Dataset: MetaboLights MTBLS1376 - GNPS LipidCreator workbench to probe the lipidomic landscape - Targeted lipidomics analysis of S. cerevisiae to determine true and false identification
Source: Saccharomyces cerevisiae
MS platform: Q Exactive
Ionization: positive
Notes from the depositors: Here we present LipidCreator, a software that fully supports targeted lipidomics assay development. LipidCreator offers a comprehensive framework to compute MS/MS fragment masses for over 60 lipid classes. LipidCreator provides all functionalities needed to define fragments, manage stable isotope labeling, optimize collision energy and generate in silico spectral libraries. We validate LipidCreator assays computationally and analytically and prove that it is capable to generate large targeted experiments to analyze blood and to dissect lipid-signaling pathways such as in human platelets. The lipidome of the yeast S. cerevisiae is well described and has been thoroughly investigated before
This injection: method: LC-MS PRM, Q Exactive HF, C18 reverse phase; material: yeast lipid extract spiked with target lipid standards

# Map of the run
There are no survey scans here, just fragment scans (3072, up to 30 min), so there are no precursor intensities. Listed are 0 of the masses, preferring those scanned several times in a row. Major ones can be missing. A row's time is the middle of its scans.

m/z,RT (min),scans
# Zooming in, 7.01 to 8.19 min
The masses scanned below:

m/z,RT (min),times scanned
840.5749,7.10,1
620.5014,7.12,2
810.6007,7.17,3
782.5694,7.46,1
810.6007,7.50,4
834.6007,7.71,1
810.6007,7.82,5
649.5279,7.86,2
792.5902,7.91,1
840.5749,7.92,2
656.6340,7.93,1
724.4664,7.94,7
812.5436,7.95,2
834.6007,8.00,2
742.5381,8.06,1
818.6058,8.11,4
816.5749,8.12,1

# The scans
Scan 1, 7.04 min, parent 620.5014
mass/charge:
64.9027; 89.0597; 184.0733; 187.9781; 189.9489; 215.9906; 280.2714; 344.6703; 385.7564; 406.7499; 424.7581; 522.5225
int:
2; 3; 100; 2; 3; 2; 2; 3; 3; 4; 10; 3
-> Likely the lipid CerP 34:0;O2 (C34H70NO6P, [M+H]+). This scan alone may not settle the call. (p = 0.83)

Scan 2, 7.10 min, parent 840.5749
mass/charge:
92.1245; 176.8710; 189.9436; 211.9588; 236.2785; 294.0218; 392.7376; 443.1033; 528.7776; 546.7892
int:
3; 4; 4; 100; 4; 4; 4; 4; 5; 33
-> Ion formula probably C46H83NO10P+. (p = 0.58)

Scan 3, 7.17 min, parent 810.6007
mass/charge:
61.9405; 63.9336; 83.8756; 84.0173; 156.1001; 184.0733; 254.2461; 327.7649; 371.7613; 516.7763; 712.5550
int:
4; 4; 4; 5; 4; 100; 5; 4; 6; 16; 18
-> Lipid: PC 38:4 (C46H84NO8P, [M+H]+). Sum composition; the individual chains are not resolved.
Fragment ions: 712.5550 = C45H77O4P+•

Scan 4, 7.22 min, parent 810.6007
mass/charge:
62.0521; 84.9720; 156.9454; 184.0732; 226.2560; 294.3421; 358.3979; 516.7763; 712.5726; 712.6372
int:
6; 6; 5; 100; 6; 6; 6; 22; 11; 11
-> [M+H]+ of PC 38:4, C46H84NO8P (rule-based lipid annotation). Only the total of carbons and double bonds is known.

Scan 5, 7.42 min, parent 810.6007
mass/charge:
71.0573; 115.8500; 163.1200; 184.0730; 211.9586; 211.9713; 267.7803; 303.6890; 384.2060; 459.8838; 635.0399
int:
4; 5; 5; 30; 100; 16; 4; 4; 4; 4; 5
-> C46H85NO8P+; most likely C46H84NO8P as [M+H]+. No structure assigned. (p = 0.87) Class: Glycerophospholipids.

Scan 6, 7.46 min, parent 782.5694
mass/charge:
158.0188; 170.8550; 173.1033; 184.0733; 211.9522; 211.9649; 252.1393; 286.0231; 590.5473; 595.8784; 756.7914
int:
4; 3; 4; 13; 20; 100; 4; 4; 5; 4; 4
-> Ion formula probably C44H81NO8P+. Much of the strong signal is not assigned to this ion.

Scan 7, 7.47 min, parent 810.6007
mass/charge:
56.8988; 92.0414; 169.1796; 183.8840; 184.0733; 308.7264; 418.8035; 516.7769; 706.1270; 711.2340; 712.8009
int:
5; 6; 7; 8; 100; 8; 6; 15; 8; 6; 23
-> [M+H]+ of PC 38:4, C46H84NO8P (rule-based lipid annotation).

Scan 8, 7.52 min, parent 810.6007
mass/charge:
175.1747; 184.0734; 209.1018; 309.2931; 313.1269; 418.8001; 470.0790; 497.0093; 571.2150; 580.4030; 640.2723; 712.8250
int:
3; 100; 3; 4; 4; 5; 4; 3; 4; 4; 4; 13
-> Lipid: PC 38:4 (C46H84NO8P, [M+H]+). Sum composition; the individual chains are not resolved.

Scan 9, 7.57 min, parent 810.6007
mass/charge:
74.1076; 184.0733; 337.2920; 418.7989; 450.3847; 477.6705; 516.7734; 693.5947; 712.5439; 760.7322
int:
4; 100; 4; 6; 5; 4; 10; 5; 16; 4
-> phosphatidylcholine; PC 38:4; C46H84NO8P; [M+H]+.
Fragment ions: 712.5439 = C44H75NO4P+; 693.5947 = C43H82O4P+

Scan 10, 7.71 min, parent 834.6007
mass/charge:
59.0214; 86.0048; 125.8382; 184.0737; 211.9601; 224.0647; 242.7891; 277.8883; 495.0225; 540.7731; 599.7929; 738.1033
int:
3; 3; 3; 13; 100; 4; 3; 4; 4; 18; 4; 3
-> Lipid PC 40:6 (C48H84NO8P, [M+H]+); chains and positions are not fixed. (p = 0.95)

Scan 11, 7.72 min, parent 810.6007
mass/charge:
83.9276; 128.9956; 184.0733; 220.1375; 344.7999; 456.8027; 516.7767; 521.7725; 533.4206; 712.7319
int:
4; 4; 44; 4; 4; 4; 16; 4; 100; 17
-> C46H85NO8P+; most likely C46H84NO8P as [M+H]+. No structure assigned. (p = 0.96). Class: Glycerophospholipids.
Fragment ions: 533.4206 = C33H57O5+; 128.9956 = CH6O5P+

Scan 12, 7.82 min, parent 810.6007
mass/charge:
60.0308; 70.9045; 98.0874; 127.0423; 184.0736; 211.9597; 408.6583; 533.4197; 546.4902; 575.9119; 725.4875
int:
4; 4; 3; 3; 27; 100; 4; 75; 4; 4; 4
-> C46H85NO8P+; most likely C46H84NO8P as [M+H]+. No structure assigned. (p = 0.95). Class: Glycerophospholipids.
Fragment ions: 533.4197 = C33H57O5+

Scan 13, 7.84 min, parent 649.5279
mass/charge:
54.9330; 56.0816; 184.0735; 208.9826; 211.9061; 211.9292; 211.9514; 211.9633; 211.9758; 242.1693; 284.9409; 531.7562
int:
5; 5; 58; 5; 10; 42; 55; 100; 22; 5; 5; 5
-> SM 30:0;O2, C35H73N2O6P, [M+H]+; sphingomyelin by its class-specific fragments.

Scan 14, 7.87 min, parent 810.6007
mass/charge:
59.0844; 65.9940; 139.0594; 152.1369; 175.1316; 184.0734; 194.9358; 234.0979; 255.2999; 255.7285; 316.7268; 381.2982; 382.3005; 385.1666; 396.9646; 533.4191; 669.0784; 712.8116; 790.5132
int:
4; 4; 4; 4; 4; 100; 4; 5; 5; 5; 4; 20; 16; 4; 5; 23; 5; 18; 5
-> Level 3: PC 38:4 | C46H84NO8P | [M+H]+.
Fragment ions: 533.4191 = C33H57O5+

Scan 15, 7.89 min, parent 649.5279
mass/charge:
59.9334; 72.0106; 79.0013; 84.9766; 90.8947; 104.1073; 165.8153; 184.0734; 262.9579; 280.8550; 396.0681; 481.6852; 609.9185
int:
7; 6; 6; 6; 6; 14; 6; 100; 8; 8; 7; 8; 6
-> Fragments are those of a sphingomyelin. Mass fits SM 30:0;O2, C35H73N2O6P, as [M+H]+.
Fragment ions: 104.1073 = C5H14NO+

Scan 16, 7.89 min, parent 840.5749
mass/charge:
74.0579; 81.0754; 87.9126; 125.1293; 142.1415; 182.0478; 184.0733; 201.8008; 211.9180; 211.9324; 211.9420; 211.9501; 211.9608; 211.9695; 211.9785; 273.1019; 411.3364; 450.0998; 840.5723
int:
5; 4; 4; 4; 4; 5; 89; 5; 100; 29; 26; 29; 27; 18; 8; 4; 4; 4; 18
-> Ion formula probably C46H83NO10P+. This scan alone may not settle the call. Much of the strong signal is not assigned to this ion.

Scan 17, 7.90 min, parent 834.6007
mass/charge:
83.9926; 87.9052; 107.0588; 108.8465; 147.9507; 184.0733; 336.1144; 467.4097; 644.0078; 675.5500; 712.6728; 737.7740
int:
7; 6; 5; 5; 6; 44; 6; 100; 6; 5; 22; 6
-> C48H85NO8P+; most likely C48H84NO8P as [M+H]+. No structure assigned. (p = 0.97).
Fragment ions: 467.4097 = C29H55O4+

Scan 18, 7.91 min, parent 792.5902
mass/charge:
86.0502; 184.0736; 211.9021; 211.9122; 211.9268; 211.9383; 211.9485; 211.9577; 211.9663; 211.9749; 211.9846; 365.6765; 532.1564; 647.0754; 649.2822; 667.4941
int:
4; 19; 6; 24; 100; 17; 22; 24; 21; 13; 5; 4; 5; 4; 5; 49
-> Ion formula probably C46H83NO7P+. Much of the strong signal is not assigned to this ion.

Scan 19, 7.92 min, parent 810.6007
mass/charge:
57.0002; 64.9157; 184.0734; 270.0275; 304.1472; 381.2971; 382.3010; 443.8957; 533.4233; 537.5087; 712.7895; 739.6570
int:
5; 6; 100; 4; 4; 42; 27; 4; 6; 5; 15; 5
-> PC 38:4, C46H84NO8P, [M+H]+; phosphatidylcholine by its class-specific fragments.

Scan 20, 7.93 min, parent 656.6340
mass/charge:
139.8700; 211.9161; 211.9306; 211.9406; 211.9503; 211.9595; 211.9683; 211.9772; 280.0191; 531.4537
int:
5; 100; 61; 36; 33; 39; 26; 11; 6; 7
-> Likely inorganic or metal-containing ion. This scan alone may not settle the call. (p = 0.78)

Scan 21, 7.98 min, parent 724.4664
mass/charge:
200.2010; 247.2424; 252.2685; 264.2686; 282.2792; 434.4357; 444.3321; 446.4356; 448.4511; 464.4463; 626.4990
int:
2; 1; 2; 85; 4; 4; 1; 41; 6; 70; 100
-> Likely the lipid SHexCer 30:1;O2 (C36H69NO11S, [M+H]+). (p = 0.76).
Fragment ions: 626.4990 = C36H68NO7+; 464.4463 = C30H58NO2+; 448.4511 = C30H58NO+; 446.4356 = C30H56NO+; 434.4357 = C29H56NO+; 264.2686 = C18H34N+

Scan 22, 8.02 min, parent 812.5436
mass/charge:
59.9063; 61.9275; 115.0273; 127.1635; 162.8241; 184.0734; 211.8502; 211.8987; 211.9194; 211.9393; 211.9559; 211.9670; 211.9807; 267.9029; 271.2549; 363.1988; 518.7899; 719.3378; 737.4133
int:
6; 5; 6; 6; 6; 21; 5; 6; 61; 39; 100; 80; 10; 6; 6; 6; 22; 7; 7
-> Ion formula probably C44H79NO10P+. This scan alone may not settle the call. Much of the strong signal is not assigned to this ion.

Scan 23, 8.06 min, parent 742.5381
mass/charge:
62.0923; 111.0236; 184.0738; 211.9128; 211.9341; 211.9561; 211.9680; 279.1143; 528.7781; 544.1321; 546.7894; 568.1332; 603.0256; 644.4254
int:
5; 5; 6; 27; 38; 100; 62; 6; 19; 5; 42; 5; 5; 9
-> Ion formula probably C41H77NO8P+. This scan alone may not settle the call. Much of the strong signal is not assigned to this ion.

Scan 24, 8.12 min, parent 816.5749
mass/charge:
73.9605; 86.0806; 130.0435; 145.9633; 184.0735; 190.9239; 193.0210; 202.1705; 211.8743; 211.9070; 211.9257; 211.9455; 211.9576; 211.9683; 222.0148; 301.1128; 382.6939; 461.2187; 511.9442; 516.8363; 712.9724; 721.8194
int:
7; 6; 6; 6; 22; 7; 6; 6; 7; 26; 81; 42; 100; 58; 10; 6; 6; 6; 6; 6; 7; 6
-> Ion formula probably C44H83NO10P+. The call may need more than this one scan.

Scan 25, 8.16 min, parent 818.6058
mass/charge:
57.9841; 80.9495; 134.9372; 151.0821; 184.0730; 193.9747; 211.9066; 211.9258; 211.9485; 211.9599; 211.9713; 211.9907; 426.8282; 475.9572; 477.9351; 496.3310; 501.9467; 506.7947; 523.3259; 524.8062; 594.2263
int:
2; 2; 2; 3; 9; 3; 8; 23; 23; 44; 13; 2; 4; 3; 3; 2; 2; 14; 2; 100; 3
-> Ion formula probably C48H85NO7P+. The call may need more than this one scan. Much of the strong signal is not assigned to this ion.

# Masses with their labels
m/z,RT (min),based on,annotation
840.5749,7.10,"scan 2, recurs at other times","tentatively C46H83NO10P+ (perhaps background, or a peak's tail)"
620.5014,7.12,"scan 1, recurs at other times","likely CerP 34:0;O2, C34H70NO6P [M+H]+ (perhaps background, or a peak's tail)"
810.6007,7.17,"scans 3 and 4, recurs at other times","PC 38:4, C46H84NO8P [M+H]+ (perhaps background, or a peak's tail)"
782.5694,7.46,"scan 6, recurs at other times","tentatively C44H81NO8P+ (the spectrum may be mixed) (perhaps background, or a peak's tail)"
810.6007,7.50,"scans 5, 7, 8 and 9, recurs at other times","PC 38:4, C46H84NO8P [M+H]+ (perhaps background, or a peak's tail)"
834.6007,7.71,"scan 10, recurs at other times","PC 40:6, C48H84NO8P [M+H]+ (perhaps background, or a peak's tail)"
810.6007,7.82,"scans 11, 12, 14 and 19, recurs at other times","PC 38:4, C46H84NO8P [M+H]+ (perhaps background, or a peak's tail)"
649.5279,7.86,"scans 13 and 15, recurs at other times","SM 30:0;O2, C35H73N2O6P [M+H]+ (perhaps background, or a peak's tail)"
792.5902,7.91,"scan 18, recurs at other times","tentatively C46H83NO7P+ (the spectrum may be mixed) (perhaps background, or a peak's tail)"
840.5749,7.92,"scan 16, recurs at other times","tentatively C46H83NO10P+ (the spectrum may be mixed) (perhaps background, or a peak's tail)"
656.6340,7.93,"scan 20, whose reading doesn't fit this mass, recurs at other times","unknown (perhaps background, or a peak's tail)"
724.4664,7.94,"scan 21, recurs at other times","likely SHexCer 30:1;O2, C36H69NO11S [M+H]+ (perhaps background, or a peak's tail)"
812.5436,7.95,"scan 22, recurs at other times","tentatively C44H79NO10P+ (the spectrum may be mixed) (perhaps background, or a peak's tail)"
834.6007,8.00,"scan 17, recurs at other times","probably C48H84NO8P [M+H]+ (perhaps background, or a peak's tail)"
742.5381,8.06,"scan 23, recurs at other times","tentatively C41H77NO8P+ (the spectrum may be mixed) (perhaps background, or a peak's tail)"
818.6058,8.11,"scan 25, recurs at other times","tentatively C48H85NO7P+ (the spectrum may be mixed) (perhaps background, or a peak's tail)"
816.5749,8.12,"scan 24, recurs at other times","tentatively C44H83NO10P+ (perhaps background, or a peak's tail)"